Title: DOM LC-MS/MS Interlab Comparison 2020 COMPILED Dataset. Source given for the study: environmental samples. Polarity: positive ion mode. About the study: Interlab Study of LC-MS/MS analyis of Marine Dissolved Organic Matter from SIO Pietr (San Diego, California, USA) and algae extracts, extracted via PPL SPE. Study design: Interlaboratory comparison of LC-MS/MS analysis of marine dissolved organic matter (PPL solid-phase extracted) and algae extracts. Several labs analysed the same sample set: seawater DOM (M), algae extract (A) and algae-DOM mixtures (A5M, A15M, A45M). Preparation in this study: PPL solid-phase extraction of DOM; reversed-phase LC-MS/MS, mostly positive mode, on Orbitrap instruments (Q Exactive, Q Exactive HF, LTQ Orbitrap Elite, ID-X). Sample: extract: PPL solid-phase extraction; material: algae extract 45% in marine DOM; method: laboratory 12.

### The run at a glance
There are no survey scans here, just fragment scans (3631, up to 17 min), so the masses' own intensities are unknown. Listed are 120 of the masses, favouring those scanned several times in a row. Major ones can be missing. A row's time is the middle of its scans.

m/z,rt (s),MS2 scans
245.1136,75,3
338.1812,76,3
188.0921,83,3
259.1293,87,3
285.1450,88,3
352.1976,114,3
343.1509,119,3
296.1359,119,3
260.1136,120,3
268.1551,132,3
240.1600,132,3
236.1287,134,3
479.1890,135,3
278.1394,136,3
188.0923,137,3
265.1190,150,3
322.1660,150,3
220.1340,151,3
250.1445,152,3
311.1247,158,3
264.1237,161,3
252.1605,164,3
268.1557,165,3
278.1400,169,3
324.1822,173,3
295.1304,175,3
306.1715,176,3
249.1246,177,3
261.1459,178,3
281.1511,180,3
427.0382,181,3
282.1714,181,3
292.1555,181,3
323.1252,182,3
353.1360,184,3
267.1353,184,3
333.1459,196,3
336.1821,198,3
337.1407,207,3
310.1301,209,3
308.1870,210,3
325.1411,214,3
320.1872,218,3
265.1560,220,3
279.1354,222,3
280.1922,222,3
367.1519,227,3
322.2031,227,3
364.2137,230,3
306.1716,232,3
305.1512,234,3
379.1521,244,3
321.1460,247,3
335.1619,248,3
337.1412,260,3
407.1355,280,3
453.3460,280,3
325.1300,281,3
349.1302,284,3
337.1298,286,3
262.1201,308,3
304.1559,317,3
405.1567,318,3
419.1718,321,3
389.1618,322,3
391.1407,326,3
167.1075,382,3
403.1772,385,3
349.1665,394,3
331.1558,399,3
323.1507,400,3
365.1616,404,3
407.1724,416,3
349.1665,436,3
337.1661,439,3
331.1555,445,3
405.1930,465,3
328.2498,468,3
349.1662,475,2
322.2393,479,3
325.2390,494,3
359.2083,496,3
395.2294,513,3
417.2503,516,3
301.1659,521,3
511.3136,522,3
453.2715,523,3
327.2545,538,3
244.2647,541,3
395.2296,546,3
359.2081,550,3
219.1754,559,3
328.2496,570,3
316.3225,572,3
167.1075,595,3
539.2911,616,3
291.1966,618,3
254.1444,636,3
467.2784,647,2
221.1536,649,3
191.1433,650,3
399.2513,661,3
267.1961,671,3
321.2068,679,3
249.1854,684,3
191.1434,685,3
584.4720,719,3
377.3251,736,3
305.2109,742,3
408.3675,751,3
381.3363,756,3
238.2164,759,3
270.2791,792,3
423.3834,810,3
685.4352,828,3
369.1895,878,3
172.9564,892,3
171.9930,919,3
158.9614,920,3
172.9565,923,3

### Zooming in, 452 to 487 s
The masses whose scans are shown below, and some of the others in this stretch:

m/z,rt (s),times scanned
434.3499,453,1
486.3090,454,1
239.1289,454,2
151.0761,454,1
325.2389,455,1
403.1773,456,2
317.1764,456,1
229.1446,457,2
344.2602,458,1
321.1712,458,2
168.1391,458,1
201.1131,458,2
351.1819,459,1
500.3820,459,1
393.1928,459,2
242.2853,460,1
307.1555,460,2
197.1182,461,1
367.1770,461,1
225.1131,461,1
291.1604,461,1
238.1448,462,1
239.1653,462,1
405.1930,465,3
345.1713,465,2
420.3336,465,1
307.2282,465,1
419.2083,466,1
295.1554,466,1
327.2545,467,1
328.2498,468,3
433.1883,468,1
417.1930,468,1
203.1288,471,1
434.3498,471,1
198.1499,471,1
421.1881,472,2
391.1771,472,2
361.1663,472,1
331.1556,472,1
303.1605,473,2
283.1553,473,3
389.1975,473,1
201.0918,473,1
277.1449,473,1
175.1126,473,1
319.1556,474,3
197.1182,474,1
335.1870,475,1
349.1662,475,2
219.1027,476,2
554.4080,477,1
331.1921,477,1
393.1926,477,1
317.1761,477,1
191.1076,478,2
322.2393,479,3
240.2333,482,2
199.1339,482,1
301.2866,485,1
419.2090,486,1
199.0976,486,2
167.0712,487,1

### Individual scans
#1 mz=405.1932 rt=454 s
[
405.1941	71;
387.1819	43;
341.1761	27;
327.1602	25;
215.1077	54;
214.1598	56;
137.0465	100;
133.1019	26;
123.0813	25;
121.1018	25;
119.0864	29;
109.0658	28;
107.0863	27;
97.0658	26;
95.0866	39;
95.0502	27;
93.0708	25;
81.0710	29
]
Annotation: C22H29O7+; most likely C22H28O7 as [M+H]+. No structure assigned. Confidence 0.75.
Possible structures for C22H28O7 [M+H]+ (probability):
  Scytalidic-acid, CCCCCC1CC2=C(CC(O)(CCCC)CC3=C1C(=O)OC3=O)C(=O)OC2=O: 0.20
  something else: 0.80
Peak formulas, by exact mass:
  81.0710 C6H9+
  93.0708 C7H9+
  95.0502 C6H7O+
  95.0866 C7H11+
  97.0658 C6H9O+
  107.0863 C8H11+
  109.0658 C7H9O+
  119.0864 C9H11+
  215.1077 C14H15O2+
  327.1602 C20H23O4+
  341.1761 C21H25O4+
  387.1819 C22H27O6+
  405.1941 precursor

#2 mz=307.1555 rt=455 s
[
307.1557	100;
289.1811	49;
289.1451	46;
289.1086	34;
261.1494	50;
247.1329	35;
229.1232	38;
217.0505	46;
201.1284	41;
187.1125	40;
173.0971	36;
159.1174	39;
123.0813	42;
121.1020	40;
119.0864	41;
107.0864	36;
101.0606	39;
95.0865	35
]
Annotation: C17H23O5+; most likely C17H22O5 as [M+H]+. No structure assigned. Confidence 0.71.
Possible structures for C17H22O5 [M+H]+ (probability):
  Tenulin, CC1CC2OC(=O)C3(C)C2C(OC3(C)O)C2(C)C(=O)C=CC12: 0.34
  Arnicolide A, CC(=O)OC1C2C(CC(C)C3C=CC(=O)C31C)OC(=O)C2C: 0.08
  something else: 0.58
Peak formulas, by exact mass:
  95.0865 C7H11+
  101.0606 C5H9O2+
  107.0864 C8H11+
  119.0864 C9H11+
  159.1174 C12H15+
  173.0971 C12H13O+
  187.1125 C13H15O+
  201.1284 C14H17O+
  229.1232 C15H17O2+
  247.1329 C15H19O3+
  261.1494 C16H21O3+
  289.1451 C17H21O4+
  307.1557 precursor

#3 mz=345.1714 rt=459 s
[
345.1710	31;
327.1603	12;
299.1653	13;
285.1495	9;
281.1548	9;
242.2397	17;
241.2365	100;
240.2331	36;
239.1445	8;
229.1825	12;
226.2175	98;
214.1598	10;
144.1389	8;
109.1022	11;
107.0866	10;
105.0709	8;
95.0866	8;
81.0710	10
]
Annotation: C20H25O5+; most likely C20H24O5 as [M+H]+. No structure assigned. Much of the strong signal is not assigned to this ion.

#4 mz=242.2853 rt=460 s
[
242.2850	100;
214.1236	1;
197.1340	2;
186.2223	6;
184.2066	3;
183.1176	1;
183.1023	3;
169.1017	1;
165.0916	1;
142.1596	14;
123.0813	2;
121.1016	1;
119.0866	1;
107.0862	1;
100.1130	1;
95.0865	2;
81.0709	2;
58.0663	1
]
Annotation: Tentatively Tetrabutylammonium, CCCC[N+](CCCC)(CCCC)CCCC or a related isomer (C16H36N, [M]+). Confidence 0.65. Class: Organonitrogen compounds.
Possible structures for C16H36N [M]+ (probability):
  Tetrabutylammonium, CCCC[N+](CCCC)(CCCC)CCCC: 0.18
  something else: 0.82
Peak formulas, by exact mass:
  58.0663 C3H8N+
  100.1130 C6H14N+
  142.1596 C9H20N+
  184.2066 C12H26N+
  186.2223 C12H28N+
  242.2850 precursor

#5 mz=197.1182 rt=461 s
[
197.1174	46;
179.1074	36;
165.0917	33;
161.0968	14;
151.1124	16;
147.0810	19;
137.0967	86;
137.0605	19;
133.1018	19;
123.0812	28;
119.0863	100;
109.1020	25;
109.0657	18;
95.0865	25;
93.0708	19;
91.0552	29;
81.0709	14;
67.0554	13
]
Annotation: Level 3: related to the [M+H]+ ion of Methyl jasmonate, CCC=CCC1C(=O)CCC1CC(=O)OC, with -C2H4 (-28.0313 Da). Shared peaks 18, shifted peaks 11. Formula C11H16O3, [M+H]+. Treat the relationship as a lead only.
Peak formulas, by exact mass:
  67.0554 C5H7+
  81.0709 C6H9+
  91.0552 C7H7+
  93.0708 C7H9+
  95.0865 C7H11+
  109.0657 C7H9O+
  109.1020 C8H13+
  119.0863 C9H11+
  137.0605 C8H9O2+
  137.0967 C9H13O+
  147.0810 C10H11O+
  151.1124 C10H15O+
  161.0968 C11H13O+
  165.0917 C10H13O2+
  179.1074 C11H15O2+
  197.1174 precursor

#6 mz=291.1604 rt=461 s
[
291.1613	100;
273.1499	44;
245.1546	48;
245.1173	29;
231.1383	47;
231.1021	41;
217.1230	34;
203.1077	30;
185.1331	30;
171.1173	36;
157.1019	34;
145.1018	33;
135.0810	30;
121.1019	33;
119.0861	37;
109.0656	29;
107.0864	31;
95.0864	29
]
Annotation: Ion formula C17H23O4+; adduct and structure open. Confidence 0.99.
Peak formulas, by exact mass:
  95.0864 C7H11+
  107.0864 C8H11+
  109.0656 C7H9O+
  119.0861 C9H11+
  145.1018 C11H13+
  157.1019 C12H13+
  171.1173 C13H15+
  185.1331 C14H17+
  203.1077 C13H15O2+
  217.1230 C14H17O2+
  231.1021 C14H15O3+
  231.1383 C15H19O2+
  245.1173 C15H17O3+
  245.1546 C16H21O2+
  273.1499 C17H21O3+
  291.1613 precursor

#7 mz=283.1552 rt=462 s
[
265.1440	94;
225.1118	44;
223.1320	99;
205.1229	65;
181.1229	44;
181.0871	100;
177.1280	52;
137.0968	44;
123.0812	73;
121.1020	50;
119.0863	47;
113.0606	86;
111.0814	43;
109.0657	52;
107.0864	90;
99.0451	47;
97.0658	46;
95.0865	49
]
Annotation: C15H23O5+; most likely C15H22O5 as [M+H]+. No structure assigned. Confidence 0.92.
Peak formulas, by exact mass:
  95.0865 C7H11+
  97.0658 C6H9O+
  99.0451 C5H7O2+
  107.0864 C8H11+
  109.0657 C7H9O+
  111.0814 C7H11O+
  113.0606 C6H9O2+
  119.0863 C9H11+
  137.0968 C9H13O+
  177.1280 C12H17O+
  181.0871 C10H13O3+
  181.1229 C11H17O2+
  205.1229 C13H17O2+
  265.1440 C15H21O4+

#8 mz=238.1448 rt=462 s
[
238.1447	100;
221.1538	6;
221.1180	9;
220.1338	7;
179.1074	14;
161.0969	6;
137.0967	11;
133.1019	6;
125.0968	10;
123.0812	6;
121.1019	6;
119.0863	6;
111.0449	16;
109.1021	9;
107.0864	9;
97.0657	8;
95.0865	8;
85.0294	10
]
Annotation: Ion formula C13H20NO3+; adduct and structure open. Confidence 1.00.
Peak formulas, by exact mass:
  85.0294 C4H5O2+
  95.0865 C7H11+
  97.0657 C6H9O+
  107.0864 C8H11+
  109.1021 C8H13+
  111.0449 C6H7O2+
  119.0863 C9H11+
  125.0968 C8H13O+
  137.0967 C9H13O+
  161.0969 C11H13O+
  179.1074 C11H15O2+
  220.1338 C13H18NO2+
  221.1180 C13H17O3+
  238.1447 precursor

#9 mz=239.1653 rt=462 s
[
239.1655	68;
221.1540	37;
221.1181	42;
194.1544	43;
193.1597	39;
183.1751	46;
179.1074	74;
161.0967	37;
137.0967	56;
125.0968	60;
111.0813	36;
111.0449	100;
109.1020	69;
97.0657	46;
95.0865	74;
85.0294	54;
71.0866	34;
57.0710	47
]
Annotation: Ion formula C14H23O3+; adduct and structure open. Confidence 1.00.
Peak formulas, by exact mass:
  57.0710 C4H9+
  71.0866 C5H11+
  85.0294 C4H5O2+
  95.0865 C7H11+
  97.0657 C6H9O+
  109.1020 C8H13+
  111.0449 C6H7O2+
  111.0813 C7H11O+
  125.0968 C8H13O+
  137.0967 C9H13O+
  161.0967 C11H13O+
  179.1074 C11H15O2+
  183.1751 C12H23O+
  193.1597 C13H21O+
  221.1540 C14H21O2+
  239.1655 precursor

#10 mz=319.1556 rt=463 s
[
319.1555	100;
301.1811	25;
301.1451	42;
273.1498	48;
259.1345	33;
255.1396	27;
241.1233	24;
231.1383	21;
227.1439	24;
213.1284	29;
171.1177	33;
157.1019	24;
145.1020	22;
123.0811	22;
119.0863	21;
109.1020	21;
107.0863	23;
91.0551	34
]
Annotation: C18H23O5+; most likely C18H22O5 as [M+H]+. No structure assigned. Confidence 0.84.
Possible structures for C18H22O5 [M+H]+ (probability):
  3-hydroxy-5,17-dioxo-4,5-secoestra-2,10-diene-3-oic acid, CC12CCC3C(=CC=C(O)C(=O)O)C(=O)CCC3C1CCC2=O: 0.15
  Laurycolactone A, CC1=CC(=O)C2(C)C1CC(=O)C1(C)C3C(=O)OC(C3C)C(O)C21: 0.09
  CC12CCC3C(CCC45OC4C(=O)C4OC4C35O)C1CCC2=O: 0.03
  something else: 0.73
Peak formulas, by exact mass:
  91.0551 C7H7+
  107.0863 C8H11+
  109.1020 C8H13+
  119.0863 C9H11+
  145.1020 C11H13+
  157.1019 C12H13+
  171.1177 C13H15+
  213.1284 C15H17O+
  227.1439 C16H19O+
  231.1383 C15H19O2+
  241.1233 C16H17O2+
  255.1396 C17H19O2+
  259.1345 C16H19O3+
  273.1498 C17H21O3+
  301.1451 C18H21O4+
  319.1555 precursor

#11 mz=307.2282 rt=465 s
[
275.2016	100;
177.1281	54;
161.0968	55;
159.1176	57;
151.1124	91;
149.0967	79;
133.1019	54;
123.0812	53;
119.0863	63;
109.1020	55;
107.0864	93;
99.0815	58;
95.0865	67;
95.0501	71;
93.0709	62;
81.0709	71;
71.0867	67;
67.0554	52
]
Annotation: Tentative composition C19H31O3+. Confidence 0.88.
Peak formulas, by exact mass:
  67.0554 C5H7+
  71.0867 C5H11+
  81.0709 C6H9+
  93.0709 C7H9+
  95.0501 C6H7O+
  95.0865 C7H11+
  99.0815 C6H11O+
  107.0864 C8H11+
  109.1020 C8H13+
  119.0863 C9H11+
  149.0967 C10H13O+
  151.1124 C10H15O+
  159.1176 C12H15+
  161.0968 C11H13O+
  177.1281 C12H17O+
  275.2016 C18H27O2+

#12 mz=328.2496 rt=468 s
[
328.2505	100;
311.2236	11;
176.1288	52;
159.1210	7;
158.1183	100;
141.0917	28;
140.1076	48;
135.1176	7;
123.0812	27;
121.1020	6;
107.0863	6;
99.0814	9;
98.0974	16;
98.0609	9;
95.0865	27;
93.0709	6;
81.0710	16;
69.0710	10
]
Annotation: C18H33NO4, [M+H]+: CC(C)CC1NC(=O)CCCCCCCC(C)OC(=O)CC1O or an isomer (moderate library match).
Peak formulas, by exact mass:
  107.0863 C8H11+
  135.1176 C10H15+
  140.1076 C8H14NO+
  158.1183 C8H16NO2+
  176.1288 C8H18NO3+
  328.2505 precursor

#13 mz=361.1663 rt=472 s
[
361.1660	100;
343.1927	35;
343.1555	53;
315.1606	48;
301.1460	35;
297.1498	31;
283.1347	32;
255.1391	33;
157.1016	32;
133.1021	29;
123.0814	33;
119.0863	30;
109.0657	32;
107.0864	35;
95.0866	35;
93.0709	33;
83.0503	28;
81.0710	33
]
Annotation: C20H25O6+; most likely C20H24O6 as [M+H]+. No structure assigned. Confidence 0.74.
Peak formulas, by exact mass:
  81.0710 C6H9+
  83.0503 C5H7O+
  93.0709 C7H9+
  95.0866 C7H11+
  107.0864 C8H11+
  109.0657 C7H9O+
  119.0863 C9H11+
  157.1016 C12H13+
  255.1391 C17H19O2+
  283.1347 C18H19O3+
  297.1498 C19H21O3+
  301.1460 C18H21O4+
  315.1606 C19H23O4+
  343.1555 C20H23O5+
  361.1660 precursor

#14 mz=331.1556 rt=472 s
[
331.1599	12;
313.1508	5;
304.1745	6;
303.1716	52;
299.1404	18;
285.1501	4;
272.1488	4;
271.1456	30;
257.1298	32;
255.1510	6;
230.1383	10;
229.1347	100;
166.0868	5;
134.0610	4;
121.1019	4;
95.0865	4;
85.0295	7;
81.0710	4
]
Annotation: Tentative composition C19H23O5+. A better scan would help confirm this. Much of the strong signal is not assigned to this ion.

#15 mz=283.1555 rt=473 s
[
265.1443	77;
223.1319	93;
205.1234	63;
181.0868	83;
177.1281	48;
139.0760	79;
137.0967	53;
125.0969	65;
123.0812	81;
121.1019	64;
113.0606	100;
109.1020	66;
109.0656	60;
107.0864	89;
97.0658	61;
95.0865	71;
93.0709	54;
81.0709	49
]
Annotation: C15H23O5+; most likely C15H22O5 as [M+H]+. No structure assigned. Confidence 0.91.
Peak formulas, by exact mass:
  81.0709 C6H9+
  93.0709 C7H9+
  95.0865 C7H11+
  97.0658 C6H9O+
  107.0864 C8H11+
  109.0656 C7H9O+
  109.1020 C8H13+
  113.0606 C6H9O2+
  125.0969 C8H13O+
  137.0967 C9H13O+
  139.0760 C8H11O2+
  177.1281 C12H17O+
  181.0868 C10H13O3+
  205.1234 C13H17O2+
  265.1443 C15H21O4+

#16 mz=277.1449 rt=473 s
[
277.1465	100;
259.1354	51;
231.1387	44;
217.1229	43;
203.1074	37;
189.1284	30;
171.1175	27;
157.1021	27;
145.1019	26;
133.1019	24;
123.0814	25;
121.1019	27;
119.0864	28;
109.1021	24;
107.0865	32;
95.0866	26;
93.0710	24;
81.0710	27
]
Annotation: Ion formula C16H21O4+; adduct and structure open. Confidence 1.00.
Peak formulas, by exact mass:
  81.0710 C6H9+
  93.0710 C7H9+
  95.0866 C7H11+
  107.0865 C8H11+
  109.1021 C8H13+
  119.0864 C9H11+
  145.1019 C11H13+
  157.1021 C12H13+
  171.1175 C13H15+
  189.1284 C13H17O+
  203.1074 C13H15O2+
  217.1229 C14H17O2+
  231.1387 C15H19O2+
  259.1354 C16H19O3+
  277.1465 precursor

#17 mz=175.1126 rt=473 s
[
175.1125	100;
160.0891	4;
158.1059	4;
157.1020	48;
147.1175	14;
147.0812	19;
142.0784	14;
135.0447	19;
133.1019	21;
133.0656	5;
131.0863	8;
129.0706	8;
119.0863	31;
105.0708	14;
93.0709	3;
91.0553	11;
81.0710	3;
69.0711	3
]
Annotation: Ion formula C12H15O+; adduct and structure open. Confidence 1.00.
Peak formulas, by exact mass:
  69.0711 C5H9+
  81.0710 C6H9+
  91.0553 C7H7+
  93.0709 C7H9+
  105.0708 C8H9+
  119.0863 C9H11+
  129.0706 C10H9+
  131.0863 C10H11+
  133.0656 C9H9O+
  142.0784 C11H10+•
  147.0812 C10H11O+
  147.1175 C11H15+
  157.1020 C12H13+
  175.1125 precursor

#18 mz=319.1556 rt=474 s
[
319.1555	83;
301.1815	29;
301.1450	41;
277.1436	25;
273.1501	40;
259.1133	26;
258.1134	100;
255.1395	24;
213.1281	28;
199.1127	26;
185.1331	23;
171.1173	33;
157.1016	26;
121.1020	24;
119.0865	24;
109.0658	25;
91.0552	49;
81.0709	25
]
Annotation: C18H23O5+; most likely C18H22O5 as [M+H]+. No structure assigned. Confidence 0.86.
Peak formulas, by exact mass:
  81.0709 C6H9+
  91.0552 C7H7+
  109.0658 C7H9O+
  119.0865 C9H11+
  157.1016 C12H13+
  171.1173 C13H15+
  185.1331 C14H17+
  199.1127 C14H15O+
  213.1281 C15H17O+
  255.1395 C17H19O2+
  273.1501 C17H21O3+
  277.1436 C16H21O4+
  301.1450 C18H21O4+
  319.1555 precursor

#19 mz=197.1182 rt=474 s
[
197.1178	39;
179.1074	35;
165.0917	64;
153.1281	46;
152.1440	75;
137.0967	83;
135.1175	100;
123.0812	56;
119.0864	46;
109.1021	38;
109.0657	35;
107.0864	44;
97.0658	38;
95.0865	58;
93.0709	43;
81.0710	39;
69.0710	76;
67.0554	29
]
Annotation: Ion formula C11H17O3+; adduct and structure open. Confidence 1.00.
Peak formulas, by exact mass:
  67.0554 C5H7+
  69.0710 C5H9+
  81.0710 C6H9+
  93.0709 C7H9+
  95.0865 C7H11+
  97.0658 C6H9O+
  107.0864 C8H11+
  109.0657 C7H9O+
  109.1021 C8H13+
  119.0864 C9H11+
  135.1175 C10H15+
  137.0967 C9H13O+
  153.1281 C10H17O+
  165.0917 C10H13O2+
  179.1074 C11H15O2+
  197.1178 precursor

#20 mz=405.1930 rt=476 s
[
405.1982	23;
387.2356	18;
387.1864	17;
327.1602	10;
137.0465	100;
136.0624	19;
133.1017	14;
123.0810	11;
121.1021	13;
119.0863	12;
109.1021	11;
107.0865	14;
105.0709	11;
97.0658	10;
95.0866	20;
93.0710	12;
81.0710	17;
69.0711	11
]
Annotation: C22H29O7+; most likely C22H28O7 as [M+H]+. No structure assigned. Confidence 0.71.
Peak formulas, by exact mass:
  69.0711 C5H9+
  81.0710 C6H9+
  93.0710 C7H9+
  95.0866 C7H11+
  97.0658 C6H9O+
  105.0709 C8H9+
  107.0865 C8H11+
  109.1021 C8H13+
  119.0863 C9H11+
  327.1602 C20H23O4+

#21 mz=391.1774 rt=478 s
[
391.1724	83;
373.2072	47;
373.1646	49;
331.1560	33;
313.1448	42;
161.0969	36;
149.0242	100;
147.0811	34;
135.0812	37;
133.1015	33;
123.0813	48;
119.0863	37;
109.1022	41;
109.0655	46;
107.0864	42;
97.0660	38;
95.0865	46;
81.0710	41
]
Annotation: Mass differences fit C2H4O2 to 331.1560. Formula candidates: C21H27O7+ 0.87. Top candidate: [M+H]+ of C21H26O7. Assuming C21H27O7+: fragments: 373.1646 C21H25O6+, 331.1560 C19H23O5+, 313.1448 C19H21O4+, 161.0969 C11H13O+, 149.0242 C8H5O3+, 147.0811 C10H11O+, 119.0863 C9H11+, 109.1022 C8H13+, 109.0655 C7H9O+, 107.0864 C8H11+, 97.0660 C6H9O+, 95.0865 C7H11+, 81.0710 C6H9+.

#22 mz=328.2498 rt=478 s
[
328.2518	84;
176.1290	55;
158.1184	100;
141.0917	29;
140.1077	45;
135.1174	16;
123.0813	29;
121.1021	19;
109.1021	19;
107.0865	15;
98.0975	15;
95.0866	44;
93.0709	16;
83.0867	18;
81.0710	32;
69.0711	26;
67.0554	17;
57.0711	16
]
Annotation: Ion formula C18H34NO4+; adduct and structure open. Confidence 1.00.
Peak formulas, by exact mass:
  57.0711 C4H9+
  67.0554 C5H7+
  69.0711 C5H9+
  81.0710 C6H9+
  83.0867 C6H11+
  93.0709 C7H9+
  95.0866 C7H11+
  98.0975 C6H12N+
  107.0865 C8H11+
  109.1021 C8H13+
  135.1174 C10H15+
  140.1077 C8H14NO+
  141.0917 C8H13O2+
  158.1184 C8H16NO2+
  176.1290 C8H18NO3+
  328.2518 precursor

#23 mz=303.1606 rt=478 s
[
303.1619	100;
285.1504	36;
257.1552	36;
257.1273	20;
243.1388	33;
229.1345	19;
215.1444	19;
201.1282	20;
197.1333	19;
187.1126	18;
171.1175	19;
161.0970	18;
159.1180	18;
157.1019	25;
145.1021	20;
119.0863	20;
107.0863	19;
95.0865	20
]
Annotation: Ion formula C18H23O4+; adduct and structure open. Confidence 1.00.
Peak formulas, by exact mass:
  95.0865 C7H11+
  107.0863 C8H11+
  119.0863 C9H11+
  145.1021 C11H13+
  157.1019 C12H13+
  159.1180 C12H15+
  161.0970 C11H13O+
  171.1175 C13H15+
  187.1126 C13H15O+
  197.1333 C15H17+
  201.1282 C14H17O+
  215.1444 C15H19O+
  243.1388 C16H19O2+
  257.1552 C17H21O2+
  285.1504 C18H21O3+
  303.1619 precursor

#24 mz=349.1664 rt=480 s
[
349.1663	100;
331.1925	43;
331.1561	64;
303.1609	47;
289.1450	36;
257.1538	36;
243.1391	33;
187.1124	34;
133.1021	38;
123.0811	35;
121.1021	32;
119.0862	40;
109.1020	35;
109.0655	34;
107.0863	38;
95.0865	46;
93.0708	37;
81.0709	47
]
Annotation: C19H25O6+; most likely C19H24O6 as [M+H]+. No structure assigned. Confidence 0.85.
Peak formulas, by exact mass:
  81.0709 C6H9+
  93.0708 C7H9+
  95.0865 C7H11+
  107.0863 C8H11+
  109.0655 C7H9O+
  109.1020 C8H13+
  119.0862 C9H11+
  187.1124 C13H15O+
  243.1391 C16H19O2+
  257.1538 C17H21O2+
  289.1450 C17H21O4+
  303.1609 C18H23O4+
  331.1561 C19H23O5+
  349.1663 precursor

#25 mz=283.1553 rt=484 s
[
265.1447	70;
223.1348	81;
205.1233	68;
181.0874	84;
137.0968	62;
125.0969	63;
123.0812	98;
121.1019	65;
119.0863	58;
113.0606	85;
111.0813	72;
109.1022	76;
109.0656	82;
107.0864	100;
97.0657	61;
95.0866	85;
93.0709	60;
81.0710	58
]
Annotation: Ion formula C15H23O5+; adduct and structure open. Confidence 1.00.
Peak formulas, by exact mass:
  81.0710 C6H9+
  93.0709 C7H9+
  95.0866 C7H11+
  97.0657 C6H9O+
  107.0864 C8H11+
  109.0656 C7H9O+
  109.1022 C8H13+
  111.0813 C7H11O+
  113.0606 C6H9O2+
  119.0863 C9H11+
  125.0969 C8H13O+
  137.0968 C9H13O+
  181.0874 C10H13O3+
  205.1233 C13H17O2+
  223.1348 C13H19O3+
  265.1447 C15H21O4+

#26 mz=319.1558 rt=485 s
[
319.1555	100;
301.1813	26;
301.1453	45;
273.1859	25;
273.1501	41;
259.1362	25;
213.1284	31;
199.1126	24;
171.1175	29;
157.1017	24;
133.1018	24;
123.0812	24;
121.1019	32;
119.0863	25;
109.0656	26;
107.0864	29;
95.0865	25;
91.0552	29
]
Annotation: Ion formula C18H23O5+; adduct and structure open. Confidence 0.99.
Peak formulas, by exact mass:
  91.0552 C7H7+
  95.0865 C7H11+
  107.0864 C8H11+
  109.0656 C7H9O+
  119.0863 C9H11+
  157.1017 C12H13+
  171.1175 C13H15+
  199.1126 C14H15O+
  213.1284 C15H17O+
  273.1501 C17H21O3+
  301.1453 C18H21O4+
  319.1555 precursor

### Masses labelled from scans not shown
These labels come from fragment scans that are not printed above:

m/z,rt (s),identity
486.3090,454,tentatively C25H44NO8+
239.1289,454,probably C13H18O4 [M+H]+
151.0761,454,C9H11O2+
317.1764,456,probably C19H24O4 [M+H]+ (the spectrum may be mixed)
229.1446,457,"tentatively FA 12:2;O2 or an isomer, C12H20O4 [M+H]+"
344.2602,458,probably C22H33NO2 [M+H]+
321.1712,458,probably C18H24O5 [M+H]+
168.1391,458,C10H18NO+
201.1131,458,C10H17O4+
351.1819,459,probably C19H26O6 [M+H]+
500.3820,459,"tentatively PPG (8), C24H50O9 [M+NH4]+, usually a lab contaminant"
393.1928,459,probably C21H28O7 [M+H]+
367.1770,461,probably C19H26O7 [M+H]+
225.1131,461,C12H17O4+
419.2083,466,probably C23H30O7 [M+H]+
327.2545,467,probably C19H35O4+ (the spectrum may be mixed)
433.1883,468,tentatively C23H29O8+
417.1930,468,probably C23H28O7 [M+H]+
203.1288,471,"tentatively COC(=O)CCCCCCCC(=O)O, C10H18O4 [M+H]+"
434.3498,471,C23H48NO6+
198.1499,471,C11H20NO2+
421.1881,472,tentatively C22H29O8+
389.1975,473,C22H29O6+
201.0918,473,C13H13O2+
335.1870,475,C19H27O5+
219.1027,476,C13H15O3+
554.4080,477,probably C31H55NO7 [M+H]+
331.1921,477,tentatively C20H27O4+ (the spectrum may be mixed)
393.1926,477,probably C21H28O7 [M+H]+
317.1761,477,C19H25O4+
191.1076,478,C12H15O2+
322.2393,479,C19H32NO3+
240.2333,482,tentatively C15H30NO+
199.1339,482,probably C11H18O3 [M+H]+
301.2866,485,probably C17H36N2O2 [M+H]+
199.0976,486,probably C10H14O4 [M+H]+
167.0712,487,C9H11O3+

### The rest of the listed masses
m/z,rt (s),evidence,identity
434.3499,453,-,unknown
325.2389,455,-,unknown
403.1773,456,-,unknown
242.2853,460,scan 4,"tentatively Tetrabutylammonium or an isomer, C16H36N [M]+, usually a lab contaminant"
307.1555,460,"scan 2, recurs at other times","probably C17H22O5 [M+H]+ (perhaps background, or a peak's tail)"
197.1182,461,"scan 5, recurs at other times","probably C11H16O3 [M+H]+ (perhaps background, or a peak's tail)"
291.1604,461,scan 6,C17H23O4+
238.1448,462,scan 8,C13H20NO3+
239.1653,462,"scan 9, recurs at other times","C14H23O3+ (perhaps background, or a peak's tail)"
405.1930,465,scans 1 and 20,probably C22H28O7 [M+H]+
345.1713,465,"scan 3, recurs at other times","probably C20H24O5 [M+H]+ (the spectrum may be mixed) (perhaps background, or a peak's tail)"
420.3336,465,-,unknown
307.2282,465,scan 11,tentatively C19H31O3+
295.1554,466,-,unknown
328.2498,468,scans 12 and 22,"tentatively CC(C)CC1NC(=O)CCCCCCCC(C)OC(=O)CC1O or an isomer, C18H33NO4 [M+H]+"
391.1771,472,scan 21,unknown
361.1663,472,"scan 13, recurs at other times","probably C20H24O6 [M+H]+ (perhaps background, or a peak's tail)"
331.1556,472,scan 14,tentatively C19H23O5+ (the spectrum may be mixed)
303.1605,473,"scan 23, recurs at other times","C18H23O4+ (perhaps background, or a peak's tail)"
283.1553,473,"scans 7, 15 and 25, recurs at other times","probably C15H22O5 [M+H]+ (perhaps background, or a peak's tail)"
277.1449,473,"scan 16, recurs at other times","C16H21O4+ (perhaps background, or a peak's tail)"
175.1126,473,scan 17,C12H15O+
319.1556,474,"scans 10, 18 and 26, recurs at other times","probably C18H22O5 [M+H]+ (perhaps background, or a peak's tail)"
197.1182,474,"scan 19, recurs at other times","C11H17O3+ (perhaps background, or a peak's tail)"
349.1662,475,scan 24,probably C19H24O6 [M+H]+
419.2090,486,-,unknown